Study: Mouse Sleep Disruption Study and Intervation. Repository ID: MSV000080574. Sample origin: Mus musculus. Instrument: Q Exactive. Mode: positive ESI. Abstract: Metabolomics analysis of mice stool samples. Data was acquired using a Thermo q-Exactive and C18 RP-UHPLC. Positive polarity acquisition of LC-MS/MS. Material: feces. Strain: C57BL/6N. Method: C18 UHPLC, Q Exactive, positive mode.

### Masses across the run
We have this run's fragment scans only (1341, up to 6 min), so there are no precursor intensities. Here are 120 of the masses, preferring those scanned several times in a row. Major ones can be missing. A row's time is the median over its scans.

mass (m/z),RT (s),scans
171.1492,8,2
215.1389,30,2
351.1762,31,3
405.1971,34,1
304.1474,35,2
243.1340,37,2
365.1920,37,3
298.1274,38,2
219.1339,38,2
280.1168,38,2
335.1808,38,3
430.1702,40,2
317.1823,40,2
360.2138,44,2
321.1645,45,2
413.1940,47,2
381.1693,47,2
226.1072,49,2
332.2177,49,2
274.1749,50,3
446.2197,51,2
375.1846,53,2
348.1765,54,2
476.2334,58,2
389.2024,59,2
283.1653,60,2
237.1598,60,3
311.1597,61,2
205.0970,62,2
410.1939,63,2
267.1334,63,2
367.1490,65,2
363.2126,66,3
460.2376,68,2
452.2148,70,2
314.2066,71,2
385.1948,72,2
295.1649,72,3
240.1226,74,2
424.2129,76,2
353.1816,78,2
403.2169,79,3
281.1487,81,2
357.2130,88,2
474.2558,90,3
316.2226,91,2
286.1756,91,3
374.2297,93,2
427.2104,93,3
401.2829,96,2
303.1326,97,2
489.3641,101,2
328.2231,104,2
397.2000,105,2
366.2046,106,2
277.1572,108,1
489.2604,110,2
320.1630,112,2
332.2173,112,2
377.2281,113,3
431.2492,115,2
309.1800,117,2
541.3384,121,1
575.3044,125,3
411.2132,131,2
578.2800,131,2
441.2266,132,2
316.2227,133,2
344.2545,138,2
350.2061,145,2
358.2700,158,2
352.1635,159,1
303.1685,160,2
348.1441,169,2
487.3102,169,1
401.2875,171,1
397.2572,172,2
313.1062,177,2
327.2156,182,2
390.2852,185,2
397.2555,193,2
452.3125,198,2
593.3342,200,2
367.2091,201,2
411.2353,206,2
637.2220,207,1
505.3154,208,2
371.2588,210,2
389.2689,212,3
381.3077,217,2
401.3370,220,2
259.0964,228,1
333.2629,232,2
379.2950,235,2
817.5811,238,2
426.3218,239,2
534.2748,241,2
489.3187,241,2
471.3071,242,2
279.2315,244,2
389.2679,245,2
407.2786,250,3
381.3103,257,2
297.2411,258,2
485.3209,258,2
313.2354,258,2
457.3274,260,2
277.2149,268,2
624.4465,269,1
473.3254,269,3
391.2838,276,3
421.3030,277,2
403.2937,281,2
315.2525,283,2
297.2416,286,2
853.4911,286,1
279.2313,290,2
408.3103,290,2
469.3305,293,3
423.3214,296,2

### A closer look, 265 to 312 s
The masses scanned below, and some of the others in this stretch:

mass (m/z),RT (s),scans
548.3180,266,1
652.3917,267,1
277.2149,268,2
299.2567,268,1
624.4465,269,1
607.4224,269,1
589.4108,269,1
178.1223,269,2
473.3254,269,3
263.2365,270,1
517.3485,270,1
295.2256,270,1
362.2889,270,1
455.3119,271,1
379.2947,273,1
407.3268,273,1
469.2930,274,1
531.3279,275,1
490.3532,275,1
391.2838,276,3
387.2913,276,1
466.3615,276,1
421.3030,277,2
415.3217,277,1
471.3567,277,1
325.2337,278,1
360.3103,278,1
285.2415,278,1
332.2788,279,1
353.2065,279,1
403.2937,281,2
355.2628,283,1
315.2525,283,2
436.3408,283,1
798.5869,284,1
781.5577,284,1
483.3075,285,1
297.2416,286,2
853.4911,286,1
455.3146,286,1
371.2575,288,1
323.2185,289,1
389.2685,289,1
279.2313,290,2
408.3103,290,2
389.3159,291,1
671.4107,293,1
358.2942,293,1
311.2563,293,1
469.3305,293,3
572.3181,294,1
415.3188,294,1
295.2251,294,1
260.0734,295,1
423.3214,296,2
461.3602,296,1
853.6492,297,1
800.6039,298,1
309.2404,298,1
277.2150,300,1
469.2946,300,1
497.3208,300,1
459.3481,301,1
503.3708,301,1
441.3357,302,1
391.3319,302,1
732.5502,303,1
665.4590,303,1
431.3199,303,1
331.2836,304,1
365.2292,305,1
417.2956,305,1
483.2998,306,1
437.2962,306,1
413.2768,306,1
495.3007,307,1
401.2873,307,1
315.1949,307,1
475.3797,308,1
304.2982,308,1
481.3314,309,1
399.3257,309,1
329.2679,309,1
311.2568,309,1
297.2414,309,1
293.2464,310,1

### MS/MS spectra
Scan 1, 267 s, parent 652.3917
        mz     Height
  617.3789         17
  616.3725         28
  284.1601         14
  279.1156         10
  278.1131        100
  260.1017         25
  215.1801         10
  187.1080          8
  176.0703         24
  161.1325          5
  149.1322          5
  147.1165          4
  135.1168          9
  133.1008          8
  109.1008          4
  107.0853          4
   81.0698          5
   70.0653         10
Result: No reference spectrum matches. No confident formula. Mass differences fit 2 H2O to 616.3725. Small ions: 149.1322 C11H17+, 135.1168 C10H15+, 133.1008 C10H13+, 70.0653 C4H8N+.

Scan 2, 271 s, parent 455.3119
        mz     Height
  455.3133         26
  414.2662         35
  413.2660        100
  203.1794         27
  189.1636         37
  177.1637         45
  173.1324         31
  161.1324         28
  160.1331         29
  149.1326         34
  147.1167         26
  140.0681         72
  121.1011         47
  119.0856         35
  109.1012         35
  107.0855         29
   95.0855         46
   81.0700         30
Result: The ion is C29H43O4+. (p = 0.97).
Peak formulas, by exact mass: 81.0700: C6H9+; 95.0855: C7H11+; 107.0855: C8H11+; 109.1012: C8H13+; 119.0856: C9H11+; 121.1011: C9H13+; 147.1167: C11H15+; 149.1326: C11H17+; 161.1324: C12H17+; 173.1324: C13H17+; 177.1637: C13H21+; 189.1636: C14H21+; 203.1794: C15H23+; 413.2660: C26H37O4+ (C3H6 lost); 455.3133: precursor

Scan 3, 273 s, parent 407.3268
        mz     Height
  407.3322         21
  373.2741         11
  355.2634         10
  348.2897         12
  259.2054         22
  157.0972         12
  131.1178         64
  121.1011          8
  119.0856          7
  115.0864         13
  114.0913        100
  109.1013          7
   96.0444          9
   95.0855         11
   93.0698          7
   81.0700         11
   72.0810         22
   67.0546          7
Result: The ion is C24H43N2O3+. (p = 0.92).
Peak formulas, by exact mass: 67.0546: C5H7+; 72.0810: C4H10N+; 81.0700: C6H9+; 93.0698: C7H9+; 95.0855: C7H11+; 96.0444: C5H6NO+; 109.1013: C8H13+; 114.0913: C6H12NO+; 115.0864: C5H11N2O+; 119.0856: C9H11+; 121.1011: C9H13+; 131.1178: C6H15N2O+; 157.0972: C7H13N2O2+; 259.2054: C18H27O+; 348.2897: C22H38NO2+ (C2H5NO lost)

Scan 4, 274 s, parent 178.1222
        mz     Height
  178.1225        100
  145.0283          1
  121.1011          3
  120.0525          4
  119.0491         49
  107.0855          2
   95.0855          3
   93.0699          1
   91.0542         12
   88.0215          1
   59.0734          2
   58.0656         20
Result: The ion is C11H16NO+. (p = 1.00).
Ranked candidates for C11H16NO [M]+: (3-formylphenyl)methyl-trimethylazanium, C[N+](C)(C)Cc1cccc(C=O)c1, p=0.34; (2-formylphenyl)methyl-trimethylazanium, C[N+](C)(C)Cc1ccccc1C=O, p=0.27; trimethyl(phenacyl)azanium, C[N+](C)(C)CC(=O)c1ccccc1, p=0.16; (4-formylphenyl)methyl-trimethylazanium, C[N+](C)(C)Cc1ccc(C=O)cc1, p=0.04; not listed, p=0.19
Peak formulas, by exact mass: 58.0656: C3H8N+; 91.0542: C7H7+ (C4H9NO lost); 95.0855: C7H11+ (C4H5NO lost); 119.0491: C8H7O+ (C3H9N lost); 121.1011: C9H13+ (C2H3NO lost); 178.1225: precursor

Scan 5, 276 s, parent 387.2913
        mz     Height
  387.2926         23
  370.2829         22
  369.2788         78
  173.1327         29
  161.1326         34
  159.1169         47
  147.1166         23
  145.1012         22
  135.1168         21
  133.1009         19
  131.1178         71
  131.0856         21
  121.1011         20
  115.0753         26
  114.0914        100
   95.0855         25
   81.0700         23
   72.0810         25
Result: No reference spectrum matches. No confident formula. Small ions: 173.1327 C13H17+, 161.1326 C12H17+, 159.1169 C12H15+, 147.1166 C11H15+, 145.1012 C11H13+, 135.1168 C10H15+, 133.1009 C10H13+, 131.0856 C10H11+, 121.1011 C9H13+, 95.0855 C7H11+, 81.0700 C6H9+, 72.0810 C4H10N+.

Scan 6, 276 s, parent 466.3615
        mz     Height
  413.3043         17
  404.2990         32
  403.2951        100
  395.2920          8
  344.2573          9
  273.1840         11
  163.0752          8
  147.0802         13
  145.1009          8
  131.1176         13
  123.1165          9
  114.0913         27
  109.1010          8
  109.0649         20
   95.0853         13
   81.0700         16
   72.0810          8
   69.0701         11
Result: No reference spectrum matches. No confident formula. Small ions: 145.1009 C11H13+, 123.1165 C9H15+, 109.1010 C8H13+, 109.0649 C7H9O+, 95.0853 C7H11+, 81.0700 C6H9+, 72.0810 C4H10N+, 69.0701 C5H9+.

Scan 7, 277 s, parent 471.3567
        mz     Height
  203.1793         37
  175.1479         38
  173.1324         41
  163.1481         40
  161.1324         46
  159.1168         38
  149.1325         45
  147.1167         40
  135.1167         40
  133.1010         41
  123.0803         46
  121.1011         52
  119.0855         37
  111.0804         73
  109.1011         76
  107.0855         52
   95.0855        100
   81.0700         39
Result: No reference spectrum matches. No confident formula. Small ions: 173.1324 C13H17+, 163.1481 C12H19+, 161.1324 C12H17+, 159.1168 C12H15+, 149.1325 C11H17+, 147.1167 C11H15+, 135.1167 C10H15+, 133.1010 C10H13+, 121.1011 C9H13+, 119.0855 C9H11+, 109.1011 C8H13+, 107.0855 C8H11+, 95.0855 C7H11+, 81.0700 C6H9+.

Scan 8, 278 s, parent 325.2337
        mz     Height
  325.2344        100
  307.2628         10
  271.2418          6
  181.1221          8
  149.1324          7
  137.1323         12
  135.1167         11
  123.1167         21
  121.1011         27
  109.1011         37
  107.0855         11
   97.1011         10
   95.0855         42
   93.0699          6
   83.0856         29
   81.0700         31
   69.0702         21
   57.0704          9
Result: Best ion formula, uncertain: C17H34NaO4+. (p = 0.76).
Peak formulas, by exact mass: 57.0704: C4H9+; 69.0702: C5H9+; 81.0700: C6H9+; 83.0856: C6H11+; 93.0699: C7H9+; 95.0855: C7H11+; 97.1011: C7H13+; 107.0855: C8H11+; 109.1011: C8H13+; 121.1011: C9H13+; 123.1167: C9H15+; 135.1167: C10H15+; 137.1323: C10H17+; 149.1324: C11H17+; 325.2344: precursor

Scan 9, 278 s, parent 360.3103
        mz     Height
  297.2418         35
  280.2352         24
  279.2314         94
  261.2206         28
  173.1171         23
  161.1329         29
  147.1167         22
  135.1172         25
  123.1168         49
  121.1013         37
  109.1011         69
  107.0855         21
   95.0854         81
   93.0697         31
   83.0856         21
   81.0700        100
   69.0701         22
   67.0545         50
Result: Likely formula C20H38O4 ([M+NH4]+, ion C20H42NO4+). (p = 0.87).
Peak formulas, by exact mass: 67.0545: C5H7+; 69.0701: C5H9+; 81.0700: C6H9+; 83.0856: C6H11+; 93.0697: C7H9+; 95.0854: C7H11+; 107.0855: C8H11+; 109.1011: C8H13+; 121.1013: C9H13+; 123.1168: C9H15+; 135.1172: C10H15+; 147.1167: C11H15+; 161.1329: C12H17+; 173.1171: C9H17O3+; 261.2206: C18H29O+; 279.2314: C18H31O2+; 297.2418: C18H33O3+

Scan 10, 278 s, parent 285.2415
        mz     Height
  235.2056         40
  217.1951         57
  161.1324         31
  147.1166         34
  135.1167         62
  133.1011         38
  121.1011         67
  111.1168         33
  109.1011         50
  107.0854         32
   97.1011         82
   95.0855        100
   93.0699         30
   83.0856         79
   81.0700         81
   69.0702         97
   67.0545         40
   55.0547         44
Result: The ion is C17H33O3+. (p = 1.00).
Peak formulas, by exact mass: 55.0547: C4H7+; 67.0545: C5H7+; 69.0702: C5H9+; 81.0700: C6H9+; 83.0856: C6H11+; 93.0699: C7H9+; 95.0855: C7H11+; 97.1011: C7H13+; 107.0854: C8H11+; 109.1011: C8H13+; 111.1168: C8H15+; 121.1011: C9H13+; 133.1011: C10H13+; 135.1167: C10H15+; 147.1166: C11H15+; 217.1951: C16H25+; 235.2056: C16H27O+

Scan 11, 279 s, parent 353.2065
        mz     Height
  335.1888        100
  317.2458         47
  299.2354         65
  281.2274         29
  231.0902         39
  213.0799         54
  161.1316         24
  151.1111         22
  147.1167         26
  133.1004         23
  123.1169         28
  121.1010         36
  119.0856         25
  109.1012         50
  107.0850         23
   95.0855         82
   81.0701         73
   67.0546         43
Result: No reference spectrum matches. No confident formula. Small ions: 161.1316 C12H17+, 147.1167 C11H15+, 133.1004 C10H13+, 123.1169 C9H15+, 121.1010 C9H13+, 119.0856 C9H11+, 109.1012 C8H13+, 107.0850 C8H11+, 95.0855 C7H11+, 81.0701 C6H9+, 67.0546 C5H7+.

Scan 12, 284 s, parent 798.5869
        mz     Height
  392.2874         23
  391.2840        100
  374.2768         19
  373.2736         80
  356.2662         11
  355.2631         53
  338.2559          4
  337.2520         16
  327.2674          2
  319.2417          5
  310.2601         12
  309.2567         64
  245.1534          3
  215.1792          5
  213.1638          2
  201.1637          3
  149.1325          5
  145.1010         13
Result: [2M+NH4]+ of C24H38O4; probably 12-Ketolithocholic acid, CC(CCC(=O)O)C1CCC2C3CCC4CC(O)CCC4(C)C3CC(=O)C12C or a near isomer. (p = 0.78). Likely class: Steroids and steroid derivatives. This ion alone may not settle the call.
Peak formulas, by exact mass: 145.1010: C11H13+; 149.1325: C11H17+; 215.1792: C16H23+; 309.2567: C23H33+; 319.2417: C24H31+; 337.2520: C24H33O+; 355.2631: C24H35O2+; 373.2736: C24H37O3+; 391.2840: C24H39O4+

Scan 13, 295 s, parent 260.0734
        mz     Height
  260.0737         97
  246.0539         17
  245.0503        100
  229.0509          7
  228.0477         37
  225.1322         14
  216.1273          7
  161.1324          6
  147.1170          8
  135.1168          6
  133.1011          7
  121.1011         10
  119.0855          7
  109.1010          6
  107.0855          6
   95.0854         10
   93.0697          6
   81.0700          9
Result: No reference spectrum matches. Ranked ion formulas (unconfirmed): C14H14NO2S+ 0.66; C8H15NNaO7+ 0.09. If C14H14NO2S+: assigned ions: 228.0477 C13H10NOS+, 119.0855 C9H11+, 107.0855 C8H11+, 93.0697 C7H9+, 81.0700 C6H9+. Mass differences fit CH4O to 228.0477.

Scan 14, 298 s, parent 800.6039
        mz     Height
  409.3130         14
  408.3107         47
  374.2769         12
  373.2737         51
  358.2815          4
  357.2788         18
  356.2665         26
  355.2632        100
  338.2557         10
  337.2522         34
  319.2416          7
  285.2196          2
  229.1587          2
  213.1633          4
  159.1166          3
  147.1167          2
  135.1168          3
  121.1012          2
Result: Best ion formula, uncertain: C48H82NO8+. This ion alone may not settle the call. (p = 0.78).
Peak formulas, by exact mass: 213.1633: C16H21+; 319.2416: C24H31+; 337.2522: C24H33O+; 355.2632: C24H35O2+; 357.2788: C24H37O2+; 373.2737: C24H37O3+; 408.3107: C24H42NO4+

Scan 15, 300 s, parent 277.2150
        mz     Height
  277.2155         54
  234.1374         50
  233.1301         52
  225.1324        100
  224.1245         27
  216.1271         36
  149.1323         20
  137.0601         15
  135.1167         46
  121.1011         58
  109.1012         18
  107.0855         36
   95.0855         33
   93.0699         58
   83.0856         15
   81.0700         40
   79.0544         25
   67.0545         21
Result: The ion is C18H29O2+. (p = 1.00).
Peak formulas, by exact mass: 67.0545: C5H7+; 79.0544: C6H7+; 81.0700: C6H9+; 83.0856: C6H11+; 93.0699: C7H9+; 95.0855: C7H11+; 107.0855: C8H11+; 109.1012: C8H13+; 121.1011: C9H13+; 135.1167: C10H15+; 137.0601: C8H9O2+; 149.1323: C11H17+; 277.2155: precursor

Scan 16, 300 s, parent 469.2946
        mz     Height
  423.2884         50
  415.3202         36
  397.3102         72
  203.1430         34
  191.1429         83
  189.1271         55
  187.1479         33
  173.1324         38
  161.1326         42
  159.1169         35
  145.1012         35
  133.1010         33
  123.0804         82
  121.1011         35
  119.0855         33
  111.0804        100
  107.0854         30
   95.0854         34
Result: Likely formula C29H40O5 ([M+H]+, ion C29H41O5+). (p = 0.70).
Peak formulas, by exact mass: 95.0854: C7H11+; 107.0854: C8H11+; 111.0804: C7H11O+; 119.0855: C9H11+; 121.1011: C9H13+; 123.0804: C8H11O+; 133.1010: C10H13+; 145.1012: C11H13+; 159.1169: C12H15+; 161.1326: C12H17+; 173.1324: C13H17+; 187.1479: C14H19+; 189.1271: C13H17O+; 191.1429: C13H19O+; 203.1430: C14H19O+; 397.3102: C27H41O2+ (C2O3 lost); 423.2884: C28H39O3+ (CH2O2 lost)

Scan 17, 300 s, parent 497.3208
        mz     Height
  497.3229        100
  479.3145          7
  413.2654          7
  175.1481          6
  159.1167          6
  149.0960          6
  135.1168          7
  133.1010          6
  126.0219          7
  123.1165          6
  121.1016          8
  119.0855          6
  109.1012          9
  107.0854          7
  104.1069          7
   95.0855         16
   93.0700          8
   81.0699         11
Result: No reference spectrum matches. Ranked ion formulas (unconfirmed): C26H45N2O7+ 0.23. Small ions: 159.1167 C12H15+, 135.1168 C10H15+, 133.1010 C10H13+, 123.1165 C9H15+, 121.1016 C9H13+, 119.0855 C9H11+, 109.1012 C8H13+, 107.0854 C8H11+, 104.1069 C5H14NO+, 95.0855 C7H11+, 93.0700 C7H9+, 81.0699 C6H9+. Often a marker: 104.1069 (choline); isomers are possible.

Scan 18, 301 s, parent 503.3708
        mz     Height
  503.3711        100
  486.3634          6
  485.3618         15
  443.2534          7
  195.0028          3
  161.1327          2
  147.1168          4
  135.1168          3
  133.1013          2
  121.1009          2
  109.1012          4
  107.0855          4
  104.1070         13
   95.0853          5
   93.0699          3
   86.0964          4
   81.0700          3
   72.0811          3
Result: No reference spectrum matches. No confident formula. Mass differences fit H2O to 485.3618. Small ions: 161.1327 C12H17+, 147.1168 C11H15+, 135.1168 C10H15+, 133.1013 C10H13+, 121.1009 C9H13+, 109.1012 C8H13+, 107.0855 C8H11+, 104.1070 C5H14NO+, 95.0853 C7H11+, 93.0699 C7H9+, 86.0964 C5H12N+, 81.0700 C6H9+, 72.0811 C4H10N+. Often a marker: 104.1070 (choline), 86.0964 (leucine or isoleucine immonium); isomers are possible.

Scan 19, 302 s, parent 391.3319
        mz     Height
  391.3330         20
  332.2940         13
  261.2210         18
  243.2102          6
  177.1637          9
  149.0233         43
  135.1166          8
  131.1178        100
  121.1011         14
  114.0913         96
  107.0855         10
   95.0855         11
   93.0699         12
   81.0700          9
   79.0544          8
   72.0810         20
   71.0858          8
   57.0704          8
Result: Best ion formula, uncertain: C24H43N2O2+. (p = 0.90).
Peak formulas, by exact mass: 57.0704: C4H9+; 71.0858: C5H11+; 72.0810: C4H10N+; 79.0544: C6H7+; 81.0700: C6H9+; 93.0699: C7H9+; 95.0855: C7H11+; 107.0855: C8H11+; 114.0913: C6H12NO+; 121.1011: C9H13+; 131.1178: C6H15N2O+; 135.1166: C10H15+; 177.1637: C13H21+; 243.2102: C18H27+; 261.2210: C18H29O+; 332.2940: C22H38NO+ (C2H5NO lost); 391.3330: precursor

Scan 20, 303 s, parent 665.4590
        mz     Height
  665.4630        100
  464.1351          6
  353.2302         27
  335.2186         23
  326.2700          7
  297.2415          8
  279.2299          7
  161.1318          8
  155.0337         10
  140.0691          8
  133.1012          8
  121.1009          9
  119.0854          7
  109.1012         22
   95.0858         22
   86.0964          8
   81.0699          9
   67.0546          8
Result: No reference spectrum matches. No confident formula. Small ions: 161.1318 C12H17+, 133.1012 C10H13+, 121.1009 C9H13+, 119.0854 C9H11+, 109.1012 C8H13+, 95.0858 C7H11+, 86.0964 C5H12N+, 81.0699 C6H9+, 67.0546 C5H7+. Often a marker: 86.0964 (leucine or isoleucine immonium); isomers are possible.

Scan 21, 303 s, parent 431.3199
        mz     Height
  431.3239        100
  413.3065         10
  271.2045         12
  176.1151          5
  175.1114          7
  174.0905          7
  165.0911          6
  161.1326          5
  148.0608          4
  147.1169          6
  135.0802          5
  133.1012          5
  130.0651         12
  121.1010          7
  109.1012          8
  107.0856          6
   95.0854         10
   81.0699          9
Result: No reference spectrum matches. No confident formula. Small ions: 161.1326 C12H17+, 147.1169 C11H15+, 133.1012 C10H13+, 130.0651 C9H8N+, 121.1010 C9H13+, 109.1012 C8H13+, 107.0856 C8H11+, 95.0854 C7H11+, 81.0699 C6H9+. Often a marker: 130.0651 (indole methylene); isomers are possible.

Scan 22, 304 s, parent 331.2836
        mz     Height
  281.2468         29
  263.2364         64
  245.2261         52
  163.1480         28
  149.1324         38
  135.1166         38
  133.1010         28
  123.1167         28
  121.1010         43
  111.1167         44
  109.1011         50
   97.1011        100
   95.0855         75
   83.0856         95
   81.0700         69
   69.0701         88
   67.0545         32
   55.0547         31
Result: Likely formula C19H38O4 ([M+H]+, ion C19H39O4+). (p = 1.00).
Ranked candidates for C19H38O4 [M+H]+: methyl 9,18-dihydroxyoctadecanoate, COC(=O)CCCCCCCC(O)CCCCCCCCCO, p=0.18; methyl 10,18-dihydroxyoctadecanoate, COC(=O)CCCCCCCCC(O)CCCCCCCCO, p=0.16; methyl 9,10-dihydroxyoctadecanoate, CCCCCCCCC(O)C(O)CCCCCCCC(=O)OC, p=0.04; not listed, p=0.62
Peak formulas, by exact mass: 55.0547: C4H7+; 67.0545: C5H7+; 69.0701: C5H9+; 81.0700: C6H9+; 83.0856: C6H11+; 95.0855: C7H11+; 97.1011: C7H13+; 109.1011: C8H13+; 111.1167: C8H15+; 121.1010: C9H13+; 123.1167: C9H15+; 133.1010: C10H13+; 135.1166: C10H15+; 149.1324: C11H17+; 163.1480: C12H19+; 245.2261: C18H29+; 263.2364: C18H31O+; 281.2468: C18H33O2+

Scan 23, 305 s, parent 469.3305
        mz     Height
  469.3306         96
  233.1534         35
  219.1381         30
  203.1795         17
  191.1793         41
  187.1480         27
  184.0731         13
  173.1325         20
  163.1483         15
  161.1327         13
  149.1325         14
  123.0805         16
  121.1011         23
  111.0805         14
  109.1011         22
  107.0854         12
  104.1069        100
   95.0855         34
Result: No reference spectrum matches. No confident formula. Small ions: 173.1325 C13H17+, 163.1483 C12H19+, 161.1327 C12H17+, 149.1325 C11H17+, 121.1011 C9H13+, 109.1011 C8H13+, 107.0854 C8H11+, 104.1069 C5H14NO+, 95.0855 C7H11+. Often a marker: 104.1069 (choline); isomers are possible.

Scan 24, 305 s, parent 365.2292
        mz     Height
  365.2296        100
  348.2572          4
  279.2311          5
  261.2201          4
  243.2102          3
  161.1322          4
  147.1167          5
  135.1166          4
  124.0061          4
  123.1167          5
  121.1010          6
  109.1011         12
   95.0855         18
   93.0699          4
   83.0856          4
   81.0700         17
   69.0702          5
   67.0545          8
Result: Likely formula C19H34O5 ([M+Na]+, ion C19H34NaO5+). This scan alone may not settle the call. (p = 0.82).
Peak formulas, by exact mass: 67.0545: C5H7+; 69.0702: C5H9+; 81.0700: C6H9+; 83.0856: C6H11+; 93.0699: C7H9+; 95.0855: C7H11+; 109.1011: C8H13+; 121.1010: C9H13+; 123.1167: C9H15+; 135.1166: C10H15+; 147.1167: C11H15+; 161.1322: C12H17+; 243.2102: C18H27+; 279.2311: C18H31O2+ (CH3NaO3 lost); 365.2296: precursor

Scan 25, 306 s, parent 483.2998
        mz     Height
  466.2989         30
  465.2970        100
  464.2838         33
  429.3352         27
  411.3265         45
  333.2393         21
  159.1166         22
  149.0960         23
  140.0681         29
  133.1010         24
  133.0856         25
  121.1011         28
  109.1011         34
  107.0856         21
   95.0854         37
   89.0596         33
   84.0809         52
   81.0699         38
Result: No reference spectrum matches. No confident formula. Small ions: 159.1166 C12H15+, 133.1010 C10H13+, 121.1011 C9H13+, 109.1011 C8H13+, 107.0856 C8H11+, 95.0854 C7H11+, 89.0596 C4H9O2+, 84.0809 C5H10N+, 81.0699 C6H9+. Often a marker: 89.0596 (polyethylene glycol unit), 84.0809 (lysine or pipecolate immonium); isomers are possible.

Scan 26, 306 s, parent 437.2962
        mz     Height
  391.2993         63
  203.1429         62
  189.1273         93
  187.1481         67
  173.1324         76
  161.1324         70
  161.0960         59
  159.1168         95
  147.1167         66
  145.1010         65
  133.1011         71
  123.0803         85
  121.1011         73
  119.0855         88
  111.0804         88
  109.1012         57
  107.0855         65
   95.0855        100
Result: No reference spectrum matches. No confident formula. Small ions: 173.1324 C13H17+, 161.1324 C12H17+, 159.1168 C12H15+, 147.1167 C11H15+, 145.1010 C11H13+, 133.1011 C10H13+, 121.1011 C9H13+, 119.0855 C9H11+, 109.1012 C8H13+, 107.0855 C8H11+, 95.0855 C7H11+.

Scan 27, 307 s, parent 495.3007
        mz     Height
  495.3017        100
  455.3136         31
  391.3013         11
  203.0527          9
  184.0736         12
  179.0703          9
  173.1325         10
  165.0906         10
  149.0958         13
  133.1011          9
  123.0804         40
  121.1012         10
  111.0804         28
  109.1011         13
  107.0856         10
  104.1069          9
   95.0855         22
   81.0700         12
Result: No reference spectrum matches. No confident formula. Small ions: 173.1325 C13H17+, 133.1011 C10H13+, 121.1012 C9H13+, 109.1011 C8H13+, 107.0856 C8H11+, 104.1069 C5H14NO+, 95.0855 C7H11+, 81.0700 C6H9+. Often a marker: 104.1069 (choline); isomers are possible.

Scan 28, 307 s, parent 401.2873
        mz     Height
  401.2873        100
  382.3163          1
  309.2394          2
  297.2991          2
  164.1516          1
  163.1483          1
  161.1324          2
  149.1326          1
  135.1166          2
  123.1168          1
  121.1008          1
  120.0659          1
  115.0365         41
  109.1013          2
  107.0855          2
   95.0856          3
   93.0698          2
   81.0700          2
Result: Likely formula C20H42O6 ([M+Na]+, ion C20H42NaO6+). (p = 0.70).
Peak formulas, by exact mass: 81.0700: C6H9+; 95.0856: C7H11+; 107.0855: C8H11+; 109.1013: C8H13+; 115.0365: C3H8NaO3+; 309.2394: C17H34NaO3+ (C3H8O3 lost); 401.2873: precursor

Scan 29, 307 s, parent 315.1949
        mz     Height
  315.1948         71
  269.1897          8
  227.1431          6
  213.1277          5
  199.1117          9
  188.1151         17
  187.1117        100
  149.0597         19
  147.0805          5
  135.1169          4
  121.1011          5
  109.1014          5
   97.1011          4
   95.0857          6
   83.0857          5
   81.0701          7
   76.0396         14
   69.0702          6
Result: Tentatively CC(C)c1ccc2c(c1)C(=O)CC1C(C)(C(=O)O)CCCC21C (C20H26O3, [M+H]+). (p = 0.66).
Ranked candidates for C20H26O3 [M+H]+: CC(C)c1ccc2c(c1)C(=O)CC1C(C)(C(=O)O)CCCC21C, p=0.66; CC(C)c1ccc2c(c1)CC(=O)C1C(C)(C(=O)O)CCCC21C, p=0.05; CC(C)c1ccc2c(c1)C(=O)CC1(C)C(C(=O)O)CCCC21C, p=0.04; CC(C)c1ccc2c(c1)C(=O)CC1C(C)(OC=O)CCCC21C, p=0.03; not listed, p=0.22
Peak formulas, by exact mass: 69.0702: C5H9+; 81.0701: C6H9+; 83.0857: C6H11+; 95.0857: C7H11+; 97.1011: C7H13+; 109.1014: C8H13+; 121.1011: C9H13+; 135.1169: C10H15+; 147.0805: C10H11O+; 149.0597: C9H9O2+; 187.1117: C13H15O+; 199.1117: C14H15O+; 213.1277: C15H17O+; 227.1431: C16H19O+ (C4H8O2 lost); 269.1897: C19H25O+ (CH2O2 lost); 315.1948: precursor

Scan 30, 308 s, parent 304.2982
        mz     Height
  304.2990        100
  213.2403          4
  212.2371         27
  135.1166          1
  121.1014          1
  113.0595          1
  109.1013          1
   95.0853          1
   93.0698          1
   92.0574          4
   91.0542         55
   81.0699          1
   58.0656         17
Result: [M]+ of C21H38N; probably Benzododecinium, CCCCCCCCCCCC[N+](C)(C)Cc1ccccc1 or a near isomer. (p = 0.82).
Peak formulas, by exact mass: 58.0656: C3H8N+; 91.0542: C7H7+; 212.2371: C14H30N+ (C7H8 lost); 304.2990: precursor

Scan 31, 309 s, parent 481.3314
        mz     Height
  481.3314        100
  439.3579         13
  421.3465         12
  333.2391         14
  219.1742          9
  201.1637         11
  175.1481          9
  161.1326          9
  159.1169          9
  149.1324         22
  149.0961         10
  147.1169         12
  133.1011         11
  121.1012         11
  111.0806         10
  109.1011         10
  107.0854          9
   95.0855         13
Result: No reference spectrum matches. No confident formula. Small ions: 161.1326 C12H17+, 159.1169 C12H15+, 149.1324 C11H17+, 147.1169 C11H15+, 133.1011 C10H13+, 121.1012 C9H13+, 111.0806 C7H11O+, 109.1011 C8H13+, 107.0854 C8H11+, 95.0855 C7H11+.

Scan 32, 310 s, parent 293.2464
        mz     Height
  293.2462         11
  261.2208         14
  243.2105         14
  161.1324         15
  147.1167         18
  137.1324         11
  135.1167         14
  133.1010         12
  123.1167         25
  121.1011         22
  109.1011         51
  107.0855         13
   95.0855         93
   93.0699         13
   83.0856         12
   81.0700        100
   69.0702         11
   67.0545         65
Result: A weak lead: FA 18:3 methyl ester, C19H32O2, [M+H]+. (p = 0.58).
Peak formulas, by exact mass: 67.0545: C5H7+; 69.0702: C5H9+; 81.0700: C6H9+; 83.0856: C6H11+; 93.0699: C7H9+; 95.0855: C7H11+; 107.0855: C8H11+; 109.1011: C8H13+; 121.1011: C9H13+; 123.1167: C9H15+; 133.1010: C10H13+; 135.1167: C10H15+; 137.1324: C10H17+; 147.1167: C11H15+; 161.1324: C12H17+; 243.2105: C18H27+; 261.2208: C18H29O+ (CH4O lost); 293.2462: precursor

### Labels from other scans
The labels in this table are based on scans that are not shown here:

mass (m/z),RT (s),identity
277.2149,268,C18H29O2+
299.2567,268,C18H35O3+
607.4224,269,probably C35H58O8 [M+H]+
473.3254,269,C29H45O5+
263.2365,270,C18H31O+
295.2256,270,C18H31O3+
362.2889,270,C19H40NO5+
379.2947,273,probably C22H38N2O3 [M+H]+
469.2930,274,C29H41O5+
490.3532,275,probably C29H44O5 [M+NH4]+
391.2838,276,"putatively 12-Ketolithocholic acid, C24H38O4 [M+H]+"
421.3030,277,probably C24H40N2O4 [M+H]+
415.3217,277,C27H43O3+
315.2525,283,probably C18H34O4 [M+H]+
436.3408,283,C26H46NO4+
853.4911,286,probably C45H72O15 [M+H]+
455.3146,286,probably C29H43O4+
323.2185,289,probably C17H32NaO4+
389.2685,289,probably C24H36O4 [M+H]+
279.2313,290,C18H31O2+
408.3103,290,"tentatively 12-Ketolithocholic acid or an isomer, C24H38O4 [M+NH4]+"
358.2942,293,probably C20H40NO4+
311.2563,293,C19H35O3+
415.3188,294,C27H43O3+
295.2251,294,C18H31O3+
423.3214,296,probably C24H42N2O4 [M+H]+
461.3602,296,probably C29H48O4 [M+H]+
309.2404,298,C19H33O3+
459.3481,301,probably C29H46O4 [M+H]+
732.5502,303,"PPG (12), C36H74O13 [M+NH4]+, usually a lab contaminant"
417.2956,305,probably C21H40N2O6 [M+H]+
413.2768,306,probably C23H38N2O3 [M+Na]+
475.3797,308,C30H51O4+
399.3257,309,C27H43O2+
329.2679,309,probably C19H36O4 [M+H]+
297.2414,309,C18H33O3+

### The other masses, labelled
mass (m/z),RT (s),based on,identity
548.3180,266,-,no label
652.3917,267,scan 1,no label
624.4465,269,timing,probably [M+NH4]+ of the molecule that gives 607.4224 (C35H58O8)
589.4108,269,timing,probably [M+H-H2O]+ of the molecule that gives 607.4224 (C35H58O8)
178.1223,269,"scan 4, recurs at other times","C11H16NO+ (perhaps background, or a peak's tail)"
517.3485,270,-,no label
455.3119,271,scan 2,C29H43O4+
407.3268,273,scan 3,C24H43N2O3+
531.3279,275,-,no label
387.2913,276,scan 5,no label
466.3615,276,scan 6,no label
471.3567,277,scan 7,no label
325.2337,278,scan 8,tentatively C17H34NaO4+
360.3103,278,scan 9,probably C20H38O4 [M+NH4]+
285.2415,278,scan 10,C17H33O3+
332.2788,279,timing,probably [M+NH4]+ of the molecule that gives 315.2525 (C18H34O4)
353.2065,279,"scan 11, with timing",probably [M+K]+ of the molecule that gives 315.2525 (C18H34O4)
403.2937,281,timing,probably [M+H-H2O]+ of the molecule that gives 421.3030 (C24H40N2O4)
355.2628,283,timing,probably [M+H-2H2O]+ of the molecule that gives 798.5869 (likely 12-Ketolithocholic acid or an isomer)
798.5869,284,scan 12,"likely 12-Ketolithocholic acid or an isomer, C24H38O4 [2M+NH4]+"
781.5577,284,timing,probably [2M+H]+ of the molecule that gives 798.5869 (likely 12-Ketolithocholic acid or an isomer)
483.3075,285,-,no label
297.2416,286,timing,probably [M+H-H2O]+ of the molecule that gives 315.2525 (C18H34O4)
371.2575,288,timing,probably [M+H-H2O]+ of the molecule that gives 389.2685 (C24H36O4)
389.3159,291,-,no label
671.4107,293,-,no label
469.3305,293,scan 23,no label
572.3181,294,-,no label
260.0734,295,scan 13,no label
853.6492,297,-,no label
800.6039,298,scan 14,tentatively C48H82NO8+
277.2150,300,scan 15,C18H29O2+
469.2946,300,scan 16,probably C29H40O5 [M+H]+
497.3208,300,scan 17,no label
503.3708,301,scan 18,no label
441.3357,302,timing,probably [M+H-H2O]+ of the molecule that gives 459.3481 (C29H46O4)
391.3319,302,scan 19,tentatively C24H43N2O2+
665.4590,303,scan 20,no label
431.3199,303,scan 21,no label
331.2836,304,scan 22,probably C19H38O4 [M+H]+
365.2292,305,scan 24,probably C19H34O5 [M+Na]+
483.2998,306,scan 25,no label
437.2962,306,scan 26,no label
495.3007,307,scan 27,no label
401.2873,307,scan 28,probably C20H42O6 [M+Na]+
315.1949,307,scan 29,"tentatively CC(C)c1ccc2c(c1)C(=O)CC1C(C)(C(=O)O)CCCC21C, C20H26O3 [M+H]+"
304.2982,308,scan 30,"likely Benzododecinium or an isomer, C21H38N [M]+, usually a lab contaminant"
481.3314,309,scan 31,no label
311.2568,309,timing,probably [M+H-H2O]+ of the molecule that gives 329.2679 (C19H36O4)
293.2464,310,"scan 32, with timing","tentatively FA 18:3 methyl ester, C19H32O2 [M+H]+, though it may just be [M+H-2H2O]+ of the molecule that gives 329.2679 (C19H36O4)"

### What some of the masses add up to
- At 269 s, 3 masses probably come from one molecule, C35H58O8: 607.4224 [M+H]+, 624.4465 [M+NH4]+ and 589.4108 [M+H-H2O]+.
- At 277 s, 2 masses probably come from one molecule, C24H40N2O4: 421.3030 [M+H]+ and 403.2937 [M+H-H2O]+.
- At 283 s, 4 masses probably come from one molecule, C18H34O4: 315.2525 [M+H]+, 332.2788 [M+NH4]+, 353.2065 [M+K]+ and 297.2416 [M+H-H2O]+.
- At 284 s, 3 masses probably come from one molecule, likely 12-Ketolithocholic acid or an isomer (C24H38O4): 798.5869 [2M+NH4]+, 355.2628 [M+H-2H2O]+ and 781.5577 [2M+H]+.
- At 289 s, 2 masses probably come from one molecule, C24H36O4: 389.2685 [M+H]+ and 371.2575 [M+H-H2O]+.
- At 301 s, 2 masses probably come from one molecule, C29H46O4: 459.3481 [M+H]+ and 441.3357 [M+H-H2O]+.
- At 309 s, 2 masses probably come from one molecule, C19H36O4: 329.2679 [M+H]+ and 311.2568 [M+H-H2O]+.